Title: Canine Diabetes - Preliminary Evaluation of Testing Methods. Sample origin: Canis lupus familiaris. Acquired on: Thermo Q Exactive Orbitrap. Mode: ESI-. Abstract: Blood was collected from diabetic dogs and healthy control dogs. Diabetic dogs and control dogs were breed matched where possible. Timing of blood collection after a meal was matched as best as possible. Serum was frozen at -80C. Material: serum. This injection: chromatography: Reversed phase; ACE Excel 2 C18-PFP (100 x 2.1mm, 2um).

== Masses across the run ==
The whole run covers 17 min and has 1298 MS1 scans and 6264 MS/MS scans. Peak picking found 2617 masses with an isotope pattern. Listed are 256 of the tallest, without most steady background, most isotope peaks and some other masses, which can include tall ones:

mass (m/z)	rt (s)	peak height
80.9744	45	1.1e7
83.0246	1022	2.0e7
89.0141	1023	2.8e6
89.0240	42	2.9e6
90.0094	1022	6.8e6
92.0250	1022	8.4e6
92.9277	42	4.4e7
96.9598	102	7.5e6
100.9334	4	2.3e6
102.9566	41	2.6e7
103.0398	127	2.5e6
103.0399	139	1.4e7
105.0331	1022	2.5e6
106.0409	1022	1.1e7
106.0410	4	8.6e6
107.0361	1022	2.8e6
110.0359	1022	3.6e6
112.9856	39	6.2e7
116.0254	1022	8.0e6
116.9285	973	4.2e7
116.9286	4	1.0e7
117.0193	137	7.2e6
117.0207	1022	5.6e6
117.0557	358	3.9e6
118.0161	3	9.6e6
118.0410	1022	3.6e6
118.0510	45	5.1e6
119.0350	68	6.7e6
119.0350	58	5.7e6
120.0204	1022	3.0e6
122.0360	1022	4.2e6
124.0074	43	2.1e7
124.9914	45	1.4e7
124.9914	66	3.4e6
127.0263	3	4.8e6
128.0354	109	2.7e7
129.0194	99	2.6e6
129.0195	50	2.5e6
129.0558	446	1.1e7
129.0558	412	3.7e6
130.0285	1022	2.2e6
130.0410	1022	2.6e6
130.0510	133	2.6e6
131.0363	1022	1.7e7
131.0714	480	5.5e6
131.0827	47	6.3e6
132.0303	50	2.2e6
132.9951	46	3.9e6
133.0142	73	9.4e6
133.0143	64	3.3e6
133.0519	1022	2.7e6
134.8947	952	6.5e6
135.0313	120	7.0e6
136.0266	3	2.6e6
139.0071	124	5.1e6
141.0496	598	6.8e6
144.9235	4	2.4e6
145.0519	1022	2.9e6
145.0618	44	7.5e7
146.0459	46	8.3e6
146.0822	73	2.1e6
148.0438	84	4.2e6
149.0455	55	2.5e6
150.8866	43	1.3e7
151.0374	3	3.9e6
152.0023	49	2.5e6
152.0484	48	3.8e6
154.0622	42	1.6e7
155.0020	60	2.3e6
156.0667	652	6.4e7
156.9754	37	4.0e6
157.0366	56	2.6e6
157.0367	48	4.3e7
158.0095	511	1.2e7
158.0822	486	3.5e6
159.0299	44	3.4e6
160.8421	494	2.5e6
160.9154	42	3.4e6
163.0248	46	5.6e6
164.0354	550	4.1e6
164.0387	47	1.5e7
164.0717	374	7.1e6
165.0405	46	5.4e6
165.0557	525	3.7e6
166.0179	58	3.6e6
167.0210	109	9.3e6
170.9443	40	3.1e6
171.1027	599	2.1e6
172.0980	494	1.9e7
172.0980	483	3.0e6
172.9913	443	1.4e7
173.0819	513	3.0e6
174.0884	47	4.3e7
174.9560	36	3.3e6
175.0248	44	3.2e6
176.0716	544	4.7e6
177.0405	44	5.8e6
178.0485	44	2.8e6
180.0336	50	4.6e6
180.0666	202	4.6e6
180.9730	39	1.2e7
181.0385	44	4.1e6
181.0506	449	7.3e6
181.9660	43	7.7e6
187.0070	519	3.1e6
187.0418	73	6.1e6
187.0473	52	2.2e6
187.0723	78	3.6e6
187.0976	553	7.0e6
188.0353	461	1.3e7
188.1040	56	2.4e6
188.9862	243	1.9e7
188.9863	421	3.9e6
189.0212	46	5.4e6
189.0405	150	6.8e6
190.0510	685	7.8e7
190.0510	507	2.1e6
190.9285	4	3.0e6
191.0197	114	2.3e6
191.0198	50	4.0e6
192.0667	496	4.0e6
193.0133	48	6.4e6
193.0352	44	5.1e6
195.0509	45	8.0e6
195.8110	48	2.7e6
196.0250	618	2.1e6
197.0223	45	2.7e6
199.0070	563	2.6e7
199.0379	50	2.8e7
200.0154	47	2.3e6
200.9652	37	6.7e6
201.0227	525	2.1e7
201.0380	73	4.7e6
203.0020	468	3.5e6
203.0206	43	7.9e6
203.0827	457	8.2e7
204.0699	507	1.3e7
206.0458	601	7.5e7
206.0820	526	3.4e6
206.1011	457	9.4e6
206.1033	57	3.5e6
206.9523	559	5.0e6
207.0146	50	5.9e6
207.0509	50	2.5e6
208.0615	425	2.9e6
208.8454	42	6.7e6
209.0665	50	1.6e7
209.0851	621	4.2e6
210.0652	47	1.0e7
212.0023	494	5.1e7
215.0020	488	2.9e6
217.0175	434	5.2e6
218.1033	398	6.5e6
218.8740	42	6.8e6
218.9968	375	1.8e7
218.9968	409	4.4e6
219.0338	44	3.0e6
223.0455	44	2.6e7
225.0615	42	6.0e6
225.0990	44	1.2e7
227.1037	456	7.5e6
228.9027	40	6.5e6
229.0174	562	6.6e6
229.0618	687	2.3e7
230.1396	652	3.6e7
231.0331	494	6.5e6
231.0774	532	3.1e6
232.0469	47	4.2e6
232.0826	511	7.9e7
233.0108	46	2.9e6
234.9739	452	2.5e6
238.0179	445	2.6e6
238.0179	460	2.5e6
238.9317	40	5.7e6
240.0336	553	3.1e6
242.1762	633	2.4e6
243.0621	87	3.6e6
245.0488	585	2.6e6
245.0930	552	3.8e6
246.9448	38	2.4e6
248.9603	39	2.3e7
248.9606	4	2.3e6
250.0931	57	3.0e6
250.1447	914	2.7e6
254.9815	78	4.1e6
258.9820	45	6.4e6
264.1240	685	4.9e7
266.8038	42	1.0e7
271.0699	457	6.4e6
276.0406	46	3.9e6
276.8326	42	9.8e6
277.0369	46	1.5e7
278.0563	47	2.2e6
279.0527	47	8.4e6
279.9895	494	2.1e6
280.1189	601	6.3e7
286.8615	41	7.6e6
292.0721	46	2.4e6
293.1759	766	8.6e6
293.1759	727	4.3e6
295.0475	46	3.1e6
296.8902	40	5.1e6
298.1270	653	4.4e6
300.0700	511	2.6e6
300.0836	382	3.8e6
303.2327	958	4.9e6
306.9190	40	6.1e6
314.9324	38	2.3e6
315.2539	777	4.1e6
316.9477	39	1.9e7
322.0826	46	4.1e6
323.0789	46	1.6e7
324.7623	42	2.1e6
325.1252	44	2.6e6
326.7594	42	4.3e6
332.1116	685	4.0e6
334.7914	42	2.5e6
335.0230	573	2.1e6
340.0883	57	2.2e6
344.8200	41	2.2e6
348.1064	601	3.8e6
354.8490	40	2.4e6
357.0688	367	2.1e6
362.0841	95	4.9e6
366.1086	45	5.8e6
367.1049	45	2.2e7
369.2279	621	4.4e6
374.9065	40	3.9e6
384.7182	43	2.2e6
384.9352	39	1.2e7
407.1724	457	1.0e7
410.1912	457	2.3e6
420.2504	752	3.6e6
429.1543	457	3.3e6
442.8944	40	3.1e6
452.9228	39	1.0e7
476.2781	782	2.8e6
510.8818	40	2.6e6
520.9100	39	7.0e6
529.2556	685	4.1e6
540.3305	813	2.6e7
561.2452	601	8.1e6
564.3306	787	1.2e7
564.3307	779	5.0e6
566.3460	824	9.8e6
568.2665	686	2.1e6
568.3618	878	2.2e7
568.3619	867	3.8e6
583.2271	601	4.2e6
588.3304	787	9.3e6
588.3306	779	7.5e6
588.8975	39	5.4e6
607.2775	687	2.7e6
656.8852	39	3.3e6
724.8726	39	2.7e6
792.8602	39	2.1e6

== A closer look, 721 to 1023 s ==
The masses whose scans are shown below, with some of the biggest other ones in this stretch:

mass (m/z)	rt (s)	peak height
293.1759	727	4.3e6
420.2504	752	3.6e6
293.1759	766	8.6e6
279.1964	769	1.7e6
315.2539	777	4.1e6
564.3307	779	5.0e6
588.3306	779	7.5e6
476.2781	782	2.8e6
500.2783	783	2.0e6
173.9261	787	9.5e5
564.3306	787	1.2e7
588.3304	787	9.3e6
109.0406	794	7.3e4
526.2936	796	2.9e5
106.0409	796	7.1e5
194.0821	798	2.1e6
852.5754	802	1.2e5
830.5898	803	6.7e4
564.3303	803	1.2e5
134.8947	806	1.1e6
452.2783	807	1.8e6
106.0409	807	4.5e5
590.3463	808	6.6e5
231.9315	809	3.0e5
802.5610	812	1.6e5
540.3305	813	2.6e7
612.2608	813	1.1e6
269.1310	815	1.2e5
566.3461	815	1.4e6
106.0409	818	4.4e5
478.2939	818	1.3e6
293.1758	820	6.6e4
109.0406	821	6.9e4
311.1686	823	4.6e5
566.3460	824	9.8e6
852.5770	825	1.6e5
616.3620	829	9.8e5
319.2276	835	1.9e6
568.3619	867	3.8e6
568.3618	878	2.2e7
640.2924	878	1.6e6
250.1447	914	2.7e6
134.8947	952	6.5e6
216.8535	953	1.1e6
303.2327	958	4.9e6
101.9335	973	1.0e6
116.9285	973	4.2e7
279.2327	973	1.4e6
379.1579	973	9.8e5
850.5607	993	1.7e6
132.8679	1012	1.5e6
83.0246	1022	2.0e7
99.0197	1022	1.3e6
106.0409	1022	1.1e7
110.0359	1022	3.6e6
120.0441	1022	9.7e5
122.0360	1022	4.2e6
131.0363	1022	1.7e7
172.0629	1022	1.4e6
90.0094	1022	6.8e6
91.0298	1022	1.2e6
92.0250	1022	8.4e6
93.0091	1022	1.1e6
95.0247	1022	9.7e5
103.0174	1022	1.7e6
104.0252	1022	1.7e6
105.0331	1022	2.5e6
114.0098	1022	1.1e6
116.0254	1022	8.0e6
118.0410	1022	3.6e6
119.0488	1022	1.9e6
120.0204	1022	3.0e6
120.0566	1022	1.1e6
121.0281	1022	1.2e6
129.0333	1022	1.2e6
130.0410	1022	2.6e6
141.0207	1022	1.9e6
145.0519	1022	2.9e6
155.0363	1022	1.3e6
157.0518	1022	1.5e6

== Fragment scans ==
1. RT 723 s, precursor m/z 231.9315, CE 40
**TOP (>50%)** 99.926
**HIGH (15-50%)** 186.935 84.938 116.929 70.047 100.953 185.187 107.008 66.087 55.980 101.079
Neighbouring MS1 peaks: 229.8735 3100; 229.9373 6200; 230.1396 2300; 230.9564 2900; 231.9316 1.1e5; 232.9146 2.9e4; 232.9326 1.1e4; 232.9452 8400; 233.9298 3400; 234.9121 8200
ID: Likely inorganic or metal-containing ion. Confidence 0.65.

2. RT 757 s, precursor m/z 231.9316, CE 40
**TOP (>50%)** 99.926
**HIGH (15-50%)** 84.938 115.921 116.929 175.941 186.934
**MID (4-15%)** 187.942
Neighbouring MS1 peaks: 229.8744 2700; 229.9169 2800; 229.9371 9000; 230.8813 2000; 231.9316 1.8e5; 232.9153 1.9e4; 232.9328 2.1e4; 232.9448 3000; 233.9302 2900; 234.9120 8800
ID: Likely inorganic or metal-containing ion. Confidence 0.80.

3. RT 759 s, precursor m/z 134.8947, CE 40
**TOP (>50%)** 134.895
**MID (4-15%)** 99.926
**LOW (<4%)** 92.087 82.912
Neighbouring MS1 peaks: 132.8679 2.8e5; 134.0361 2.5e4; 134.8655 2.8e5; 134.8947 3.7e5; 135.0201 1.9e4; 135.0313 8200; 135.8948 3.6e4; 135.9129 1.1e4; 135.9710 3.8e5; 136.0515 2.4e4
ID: Likely inorganic or metal-containing ion. Confidence 0.80.

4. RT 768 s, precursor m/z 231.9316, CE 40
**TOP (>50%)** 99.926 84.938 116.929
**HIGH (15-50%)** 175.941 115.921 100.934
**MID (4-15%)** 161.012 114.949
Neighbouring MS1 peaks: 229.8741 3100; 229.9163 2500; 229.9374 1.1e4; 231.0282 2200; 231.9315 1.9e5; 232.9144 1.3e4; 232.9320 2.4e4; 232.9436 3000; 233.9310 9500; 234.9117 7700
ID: Likely inorganic or metal-containing ion. Confidence 0.80.

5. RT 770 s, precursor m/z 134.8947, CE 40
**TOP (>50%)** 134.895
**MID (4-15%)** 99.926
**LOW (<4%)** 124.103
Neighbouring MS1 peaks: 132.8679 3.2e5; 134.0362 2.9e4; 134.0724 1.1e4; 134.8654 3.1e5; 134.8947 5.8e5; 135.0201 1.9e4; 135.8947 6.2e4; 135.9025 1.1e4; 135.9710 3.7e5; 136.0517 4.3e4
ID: Likely inorganic or metal-containing ion. This scan alone may not settle the call. Confidence 0.78.

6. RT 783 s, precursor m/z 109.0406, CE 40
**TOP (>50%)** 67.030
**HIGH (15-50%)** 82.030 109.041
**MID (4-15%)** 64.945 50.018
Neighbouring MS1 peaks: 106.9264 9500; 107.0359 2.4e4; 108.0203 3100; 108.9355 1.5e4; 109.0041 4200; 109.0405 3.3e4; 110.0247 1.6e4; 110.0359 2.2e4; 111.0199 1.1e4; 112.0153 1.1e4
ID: Ion C5H5N2O-, likely [M-H]- of C5H6N2O; structure open. Confidence 0.96.
Structure candidates for C5H6N2O [M-H]-, most likely first:
- N-[(Z)-2-cyanoethenyl]acetamide, CC(=O)NC=CC#N 43%
- N-(1-cyanoethenyl)acetamide, C=C(C#N)NC(C)=O 8%
- something else 49%

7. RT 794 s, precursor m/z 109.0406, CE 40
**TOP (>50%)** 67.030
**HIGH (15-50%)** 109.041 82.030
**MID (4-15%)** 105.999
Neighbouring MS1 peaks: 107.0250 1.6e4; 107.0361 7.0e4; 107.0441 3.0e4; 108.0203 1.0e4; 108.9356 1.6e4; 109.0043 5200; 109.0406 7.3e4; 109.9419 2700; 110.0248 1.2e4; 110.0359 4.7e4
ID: Ion C5H5N2O-, likely [M-H]- of C5H6N2O; structure open. Confidence 0.98.
Structure candidates for C5H6N2O [M-H]-, most likely first:
- 1-Acetylimidazole, CC(=O)n1ccnc1 11%
- something else 89%

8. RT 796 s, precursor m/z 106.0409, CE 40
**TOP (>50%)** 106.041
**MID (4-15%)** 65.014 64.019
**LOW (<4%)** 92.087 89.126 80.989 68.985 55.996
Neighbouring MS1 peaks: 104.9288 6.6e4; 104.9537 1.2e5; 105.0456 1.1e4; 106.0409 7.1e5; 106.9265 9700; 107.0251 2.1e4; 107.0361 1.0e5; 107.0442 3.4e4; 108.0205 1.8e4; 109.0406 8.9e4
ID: Ion C5H4N3-, likely [M-H]- of C5H5N3; structure open. Confidence 0.98.
Structure candidates for C5H5N3 [M-H]-, most likely first:
- 2-(1-aminoethylidene)propanedinitrile, CC(N)=C(C#N)C#N 6%
- CC(CC#N)=NC#N (in silico) 5%
- something else 89%

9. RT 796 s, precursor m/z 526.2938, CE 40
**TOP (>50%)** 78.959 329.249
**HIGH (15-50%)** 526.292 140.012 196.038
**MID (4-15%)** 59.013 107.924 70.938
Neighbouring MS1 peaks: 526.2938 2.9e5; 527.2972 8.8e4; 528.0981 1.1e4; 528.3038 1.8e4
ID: Lipid: LPE 22:5 (C27H46NO7P, [M-H]-). Double-bond position and branching are not determined.

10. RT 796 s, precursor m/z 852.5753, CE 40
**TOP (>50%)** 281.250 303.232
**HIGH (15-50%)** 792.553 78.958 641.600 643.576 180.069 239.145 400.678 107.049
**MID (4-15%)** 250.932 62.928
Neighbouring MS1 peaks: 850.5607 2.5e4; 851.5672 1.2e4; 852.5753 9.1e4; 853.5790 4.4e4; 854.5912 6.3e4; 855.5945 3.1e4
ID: Level 3: PC 18:1_20:4 | C46H82NO8P | [M+HCOO]-.

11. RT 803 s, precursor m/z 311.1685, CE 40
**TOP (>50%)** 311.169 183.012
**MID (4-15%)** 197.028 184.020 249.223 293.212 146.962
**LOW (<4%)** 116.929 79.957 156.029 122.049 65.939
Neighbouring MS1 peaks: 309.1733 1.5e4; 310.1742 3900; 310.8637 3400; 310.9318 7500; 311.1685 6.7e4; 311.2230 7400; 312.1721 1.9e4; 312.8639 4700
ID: Ion C17H27O3S-, likely [M-H]- of C17H28O3S; structure open. Confidence 0.96.
Structure candidates for C17H28O3S [M-H]-, most likely first:
- 4-undecan-3-ylbenzenesulfonic acid, CCCCCCCCC(CC)c1ccc(S(=O)(=O)O)cc1 13%
- 4-undecan-6-ylbenzenesulfonic acid, CCCCCC(CCCCC)c1ccc(S(=O)(=O)O)cc1 11%
- C11-LAS, CCCCCCC(CCCC)c1ccc(S(=O)(=O)O)cc1 7%
- 4-undecan-2-ylbenzenesulfonic acid, CCCCCCCCCC(C)c1ccc(S(=O)(=O)O)cc1 7%
- something else 62%

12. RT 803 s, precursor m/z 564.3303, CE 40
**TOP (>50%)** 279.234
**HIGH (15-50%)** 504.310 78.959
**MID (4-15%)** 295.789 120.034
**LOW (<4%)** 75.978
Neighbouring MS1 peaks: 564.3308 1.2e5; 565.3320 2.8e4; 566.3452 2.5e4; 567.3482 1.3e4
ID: [M+HCOO]- of LPC 18:2, C26H50NO7P (rule-based lipid annotation).

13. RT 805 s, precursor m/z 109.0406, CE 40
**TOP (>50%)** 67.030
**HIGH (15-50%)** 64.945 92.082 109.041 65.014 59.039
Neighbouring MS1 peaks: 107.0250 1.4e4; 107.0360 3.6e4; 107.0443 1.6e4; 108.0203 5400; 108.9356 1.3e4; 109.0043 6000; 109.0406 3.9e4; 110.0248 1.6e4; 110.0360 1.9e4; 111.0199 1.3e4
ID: Ion C5H5N2O-, likely [M-H]- of C5H6N2O; structure open. Confidence 0.93.
Structure candidates for C5H6N2O [M-H]-, most likely first:
- 1-Acetylimidazole, CC(=O)n1ccnc1 30%
- something else 70%

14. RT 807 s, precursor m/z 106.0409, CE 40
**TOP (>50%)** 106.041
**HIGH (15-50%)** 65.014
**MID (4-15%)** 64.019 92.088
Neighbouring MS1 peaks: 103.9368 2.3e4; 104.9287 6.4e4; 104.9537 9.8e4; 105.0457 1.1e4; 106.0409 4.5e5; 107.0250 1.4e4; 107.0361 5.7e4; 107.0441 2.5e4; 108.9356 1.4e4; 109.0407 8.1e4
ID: Ion C5H4N3-, likely [M-H]- of C5H5N3; structure open. Confidence 0.98.
Structure candidates for C5H5N3 [M-H]-, most likely first:
- 2-(1-aminoethylidene)propanedinitrile, CC(N)=C(C#N)C#N 6%
- CC(CC#N)=NC#N (in silico) 5%
- something else 89%

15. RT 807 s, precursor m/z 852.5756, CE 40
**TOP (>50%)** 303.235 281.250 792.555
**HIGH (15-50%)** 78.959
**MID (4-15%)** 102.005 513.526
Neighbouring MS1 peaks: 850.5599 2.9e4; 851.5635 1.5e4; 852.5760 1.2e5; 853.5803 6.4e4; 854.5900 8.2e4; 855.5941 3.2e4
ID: Level 3: PC 18:1_20:4 | C46H82NO8P | [M+HCOO]-.

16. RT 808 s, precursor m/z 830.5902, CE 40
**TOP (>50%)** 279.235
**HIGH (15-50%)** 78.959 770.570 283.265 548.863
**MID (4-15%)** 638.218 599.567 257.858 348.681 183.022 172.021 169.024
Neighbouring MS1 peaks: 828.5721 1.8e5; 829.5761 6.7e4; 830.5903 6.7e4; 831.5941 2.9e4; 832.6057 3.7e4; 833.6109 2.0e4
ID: Ion formula probably C45H85NO10P-. This scan alone may not settle the call.

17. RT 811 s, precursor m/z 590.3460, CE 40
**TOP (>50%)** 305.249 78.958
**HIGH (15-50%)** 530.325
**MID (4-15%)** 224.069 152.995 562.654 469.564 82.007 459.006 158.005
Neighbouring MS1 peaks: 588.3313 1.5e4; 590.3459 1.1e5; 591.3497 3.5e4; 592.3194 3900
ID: LPC 20:3, C28H52NO7P, [M+HCOO]-; lysophosphatidylcholine by its class-specific fragments.

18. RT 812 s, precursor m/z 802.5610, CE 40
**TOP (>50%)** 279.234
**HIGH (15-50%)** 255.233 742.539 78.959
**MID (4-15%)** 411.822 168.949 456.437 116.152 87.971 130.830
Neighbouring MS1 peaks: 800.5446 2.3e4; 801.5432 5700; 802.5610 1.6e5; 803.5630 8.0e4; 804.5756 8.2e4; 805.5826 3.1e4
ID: phosphatidylcholine; PC 16:0_18:2; C42H80NO8P; [M+HCOO]-. Double-bond positions are not determined.

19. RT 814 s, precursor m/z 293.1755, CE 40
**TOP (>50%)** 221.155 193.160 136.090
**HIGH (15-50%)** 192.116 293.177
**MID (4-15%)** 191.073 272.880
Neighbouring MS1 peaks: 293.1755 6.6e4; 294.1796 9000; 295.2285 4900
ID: Ion formula C17H25O4-; adduct and structure open. Confidence 1.00.

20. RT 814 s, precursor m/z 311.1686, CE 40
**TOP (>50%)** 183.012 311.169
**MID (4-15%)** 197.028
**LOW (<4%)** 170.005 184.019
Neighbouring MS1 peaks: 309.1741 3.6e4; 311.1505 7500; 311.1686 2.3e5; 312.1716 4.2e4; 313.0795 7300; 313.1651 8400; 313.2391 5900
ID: Ion C17H27O3S-, likely [M-H]- of C17H28O3S; structure open. Confidence 0.99.
Structure candidates for C17H28O3S [M-H]-, most likely first:
- 4-undecan-3-ylbenzenesulfonic acid, CCCCCCCCC(CC)c1ccc(S(=O)(=O)O)cc1 13%
- 4-undecan-6-ylbenzenesulfonic acid, CCCCCC(CCCCC)c1ccc(S(=O)(=O)O)cc1 11%
- C11-LAS, CCCCCCC(CCCC)c1ccc(S(=O)(=O)O)cc1 7%
- 4-undecan-2-ylbenzenesulfonic acid, CCCCCCCCCC(C)c1ccc(S(=O)(=O)O)cc1 7%
- something else 62%

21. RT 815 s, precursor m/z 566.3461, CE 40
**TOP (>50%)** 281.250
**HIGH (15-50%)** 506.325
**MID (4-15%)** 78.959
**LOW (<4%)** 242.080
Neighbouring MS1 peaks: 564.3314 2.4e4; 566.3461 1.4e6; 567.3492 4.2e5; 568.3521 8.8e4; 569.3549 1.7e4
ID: lysophosphatidylcholine; LPC 18:1; C26H52NO7P; [M+HCOO]-.

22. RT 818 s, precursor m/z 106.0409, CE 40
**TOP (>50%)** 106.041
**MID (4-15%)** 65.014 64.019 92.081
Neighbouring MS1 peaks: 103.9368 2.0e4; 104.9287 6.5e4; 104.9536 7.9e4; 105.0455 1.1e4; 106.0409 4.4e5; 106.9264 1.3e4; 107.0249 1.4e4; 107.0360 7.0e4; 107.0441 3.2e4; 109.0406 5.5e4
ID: Ion C5H4N3-, likely [M-H]- of C5H5N3; structure open. Confidence 0.98.
Structure candidates for C5H5N3 [M-H]-, most likely first:
- 2-(1-aminoethylidene)propanedinitrile, CC(N)=C(C#N)C#N 6%
- CC(CC#N)=NC#N (in silico) 5%
- something else 89%

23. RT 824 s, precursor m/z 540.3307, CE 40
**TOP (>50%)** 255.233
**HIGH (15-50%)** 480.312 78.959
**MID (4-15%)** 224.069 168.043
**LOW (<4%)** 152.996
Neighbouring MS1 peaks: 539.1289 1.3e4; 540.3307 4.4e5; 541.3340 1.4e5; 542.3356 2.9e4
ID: lysophosphatidylcholine; LPC 16:0; C24H50NO7P; [M+HCOO]-.

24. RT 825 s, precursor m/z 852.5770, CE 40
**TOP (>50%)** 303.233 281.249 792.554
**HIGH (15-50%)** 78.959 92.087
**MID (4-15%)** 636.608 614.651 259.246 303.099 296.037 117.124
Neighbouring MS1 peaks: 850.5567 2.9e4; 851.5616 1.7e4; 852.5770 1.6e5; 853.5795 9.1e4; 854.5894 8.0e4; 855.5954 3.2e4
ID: PC 18:1_20:4, C46H82NO8P, [M+HCOO]-; phosphatidylcholine by its class-specific fragments.

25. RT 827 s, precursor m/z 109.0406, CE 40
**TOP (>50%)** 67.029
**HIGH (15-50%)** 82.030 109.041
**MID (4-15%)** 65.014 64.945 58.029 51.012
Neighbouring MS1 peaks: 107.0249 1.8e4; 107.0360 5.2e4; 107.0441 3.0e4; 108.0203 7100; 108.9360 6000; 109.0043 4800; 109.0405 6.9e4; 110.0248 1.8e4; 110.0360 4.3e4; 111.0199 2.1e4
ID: Ion C5H5N2O-, likely [M-H]- of C5H6N2O; structure open. Confidence 0.97.
Structure candidates for C5H6N2O [M-H]-, most likely first:
- N-[(Z)-2-cyanoethenyl]acetamide, CC(=O)NC=CC#N 33%
- N-(1-cyanoethenyl)acetamide, C=C(C#N)NC(C)=O 12%
- 1-Acetylimidazole, CC(=O)n1ccnc1 4%
- something else 51%

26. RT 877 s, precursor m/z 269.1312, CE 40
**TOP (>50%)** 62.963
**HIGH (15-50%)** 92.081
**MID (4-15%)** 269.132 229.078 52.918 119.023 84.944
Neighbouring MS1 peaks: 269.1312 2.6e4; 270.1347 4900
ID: Ion formula probably C14H22O3P-. Confidence 0.51.

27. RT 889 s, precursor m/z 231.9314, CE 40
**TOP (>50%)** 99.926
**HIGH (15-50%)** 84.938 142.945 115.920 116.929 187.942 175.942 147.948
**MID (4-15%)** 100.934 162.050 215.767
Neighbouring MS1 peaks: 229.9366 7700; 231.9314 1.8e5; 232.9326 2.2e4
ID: Likely inorganic or metal-containing ion. Confidence 0.80.

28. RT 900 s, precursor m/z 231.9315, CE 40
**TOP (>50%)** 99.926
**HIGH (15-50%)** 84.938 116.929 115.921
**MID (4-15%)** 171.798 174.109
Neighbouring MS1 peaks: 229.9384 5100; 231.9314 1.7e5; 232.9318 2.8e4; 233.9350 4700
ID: Likely inorganic or metal-containing ion. Confidence 0.80.

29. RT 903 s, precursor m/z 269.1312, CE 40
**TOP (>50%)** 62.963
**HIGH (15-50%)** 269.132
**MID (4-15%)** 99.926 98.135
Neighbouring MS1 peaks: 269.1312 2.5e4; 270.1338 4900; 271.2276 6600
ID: Ion C14H22O3P-, likely [M-H]- of C14H23O3P; structure open. Confidence 0.83.

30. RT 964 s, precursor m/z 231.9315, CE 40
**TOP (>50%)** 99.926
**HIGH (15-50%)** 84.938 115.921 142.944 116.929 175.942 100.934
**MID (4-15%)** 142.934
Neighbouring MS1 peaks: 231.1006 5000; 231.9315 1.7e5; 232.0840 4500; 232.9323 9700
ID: Likely inorganic or metal-containing ion. Confidence 0.80.

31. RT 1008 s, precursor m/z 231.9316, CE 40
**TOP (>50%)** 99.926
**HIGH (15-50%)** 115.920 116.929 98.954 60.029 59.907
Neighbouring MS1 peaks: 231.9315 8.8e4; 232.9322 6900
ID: Likely inorganic or metal-containing ion. Confidence 0.80.

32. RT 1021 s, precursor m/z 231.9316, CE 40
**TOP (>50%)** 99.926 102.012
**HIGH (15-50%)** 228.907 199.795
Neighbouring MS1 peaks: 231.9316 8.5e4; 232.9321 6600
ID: Likely inorganic or metal-containing ion. Confidence 0.65.

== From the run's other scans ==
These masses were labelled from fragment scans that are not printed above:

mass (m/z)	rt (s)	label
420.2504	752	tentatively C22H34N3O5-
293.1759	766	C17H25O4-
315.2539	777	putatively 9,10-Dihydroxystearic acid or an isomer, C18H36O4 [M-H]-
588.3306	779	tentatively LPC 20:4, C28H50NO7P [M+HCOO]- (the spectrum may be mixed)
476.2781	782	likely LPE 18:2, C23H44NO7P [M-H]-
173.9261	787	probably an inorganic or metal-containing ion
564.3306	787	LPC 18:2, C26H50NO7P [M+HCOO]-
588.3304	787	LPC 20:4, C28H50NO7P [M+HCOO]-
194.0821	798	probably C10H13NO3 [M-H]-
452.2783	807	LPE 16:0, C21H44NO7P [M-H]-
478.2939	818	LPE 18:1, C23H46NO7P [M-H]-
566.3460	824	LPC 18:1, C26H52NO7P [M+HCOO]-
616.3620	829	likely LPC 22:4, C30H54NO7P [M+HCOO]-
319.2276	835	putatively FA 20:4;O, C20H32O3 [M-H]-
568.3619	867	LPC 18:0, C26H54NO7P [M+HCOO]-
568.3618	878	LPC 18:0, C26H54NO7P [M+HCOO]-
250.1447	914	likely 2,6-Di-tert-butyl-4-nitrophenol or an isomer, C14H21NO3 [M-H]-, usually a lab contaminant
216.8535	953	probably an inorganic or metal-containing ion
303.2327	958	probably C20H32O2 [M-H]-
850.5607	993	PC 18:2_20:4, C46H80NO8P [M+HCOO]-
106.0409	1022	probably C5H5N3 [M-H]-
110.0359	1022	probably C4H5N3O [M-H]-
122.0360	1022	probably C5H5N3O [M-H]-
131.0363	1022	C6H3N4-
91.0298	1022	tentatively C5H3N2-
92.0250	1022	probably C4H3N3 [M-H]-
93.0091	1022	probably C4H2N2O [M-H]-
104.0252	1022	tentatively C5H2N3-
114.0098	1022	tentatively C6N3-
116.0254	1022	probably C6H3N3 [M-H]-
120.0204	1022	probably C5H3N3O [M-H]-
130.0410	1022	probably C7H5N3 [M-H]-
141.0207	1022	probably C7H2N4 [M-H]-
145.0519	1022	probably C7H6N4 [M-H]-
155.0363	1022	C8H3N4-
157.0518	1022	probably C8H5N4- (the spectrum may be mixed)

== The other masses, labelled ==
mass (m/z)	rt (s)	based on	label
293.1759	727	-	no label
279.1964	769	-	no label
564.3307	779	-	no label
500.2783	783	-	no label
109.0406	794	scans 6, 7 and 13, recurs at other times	probably C5H6N2O [M-H]- (perhaps background, or a peak's tail)
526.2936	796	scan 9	LPE 22:5, C27H46NO7P [M-H]-
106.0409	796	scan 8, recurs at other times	probably C5H5N3 [M-H]- (perhaps background, or a peak's tail)
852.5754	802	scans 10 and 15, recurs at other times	PC 18:1_20:4, C46H82NO8P [M+HCOO]- (perhaps background, or a peak's tail)
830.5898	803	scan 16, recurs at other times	tentatively C45H85NO10P- (perhaps background, or a peak's tail)
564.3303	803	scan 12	LPC 18:2, C26H50NO7P [M+HCOO]-
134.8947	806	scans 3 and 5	probably an inorganic or metal-containing ion
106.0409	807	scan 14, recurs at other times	probably C5H5N3 [M-H]- (perhaps background, or a peak's tail)
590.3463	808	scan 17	LPC 20:3, C28H52NO7P [M+HCOO]-
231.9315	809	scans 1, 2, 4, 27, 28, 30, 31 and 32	probably an inorganic or metal-containing ion
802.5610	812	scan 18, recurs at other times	PC 16:0_18:2, C42H80NO8P [M+HCOO]- (perhaps background, or a peak's tail)
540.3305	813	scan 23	LPC 16:0, C24H50NO7P [M+HCOO]-
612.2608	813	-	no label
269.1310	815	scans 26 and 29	probably C14H23O3P [M-H]-
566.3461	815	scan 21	LPC 18:1, C26H52NO7P [M+HCOO]-
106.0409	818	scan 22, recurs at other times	probably C5H5N3 [M-H]- (perhaps background, or a peak's tail)
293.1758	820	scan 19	C17H25O4-
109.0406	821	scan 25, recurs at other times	probably C5H6N2O [M-H]- (perhaps background, or a peak's tail)
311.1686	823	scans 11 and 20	probably C17H28O3S [M-H]-
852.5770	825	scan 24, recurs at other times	PC 18:1_20:4, C46H82NO8P [M+HCOO]- (perhaps background, or a peak's tail)
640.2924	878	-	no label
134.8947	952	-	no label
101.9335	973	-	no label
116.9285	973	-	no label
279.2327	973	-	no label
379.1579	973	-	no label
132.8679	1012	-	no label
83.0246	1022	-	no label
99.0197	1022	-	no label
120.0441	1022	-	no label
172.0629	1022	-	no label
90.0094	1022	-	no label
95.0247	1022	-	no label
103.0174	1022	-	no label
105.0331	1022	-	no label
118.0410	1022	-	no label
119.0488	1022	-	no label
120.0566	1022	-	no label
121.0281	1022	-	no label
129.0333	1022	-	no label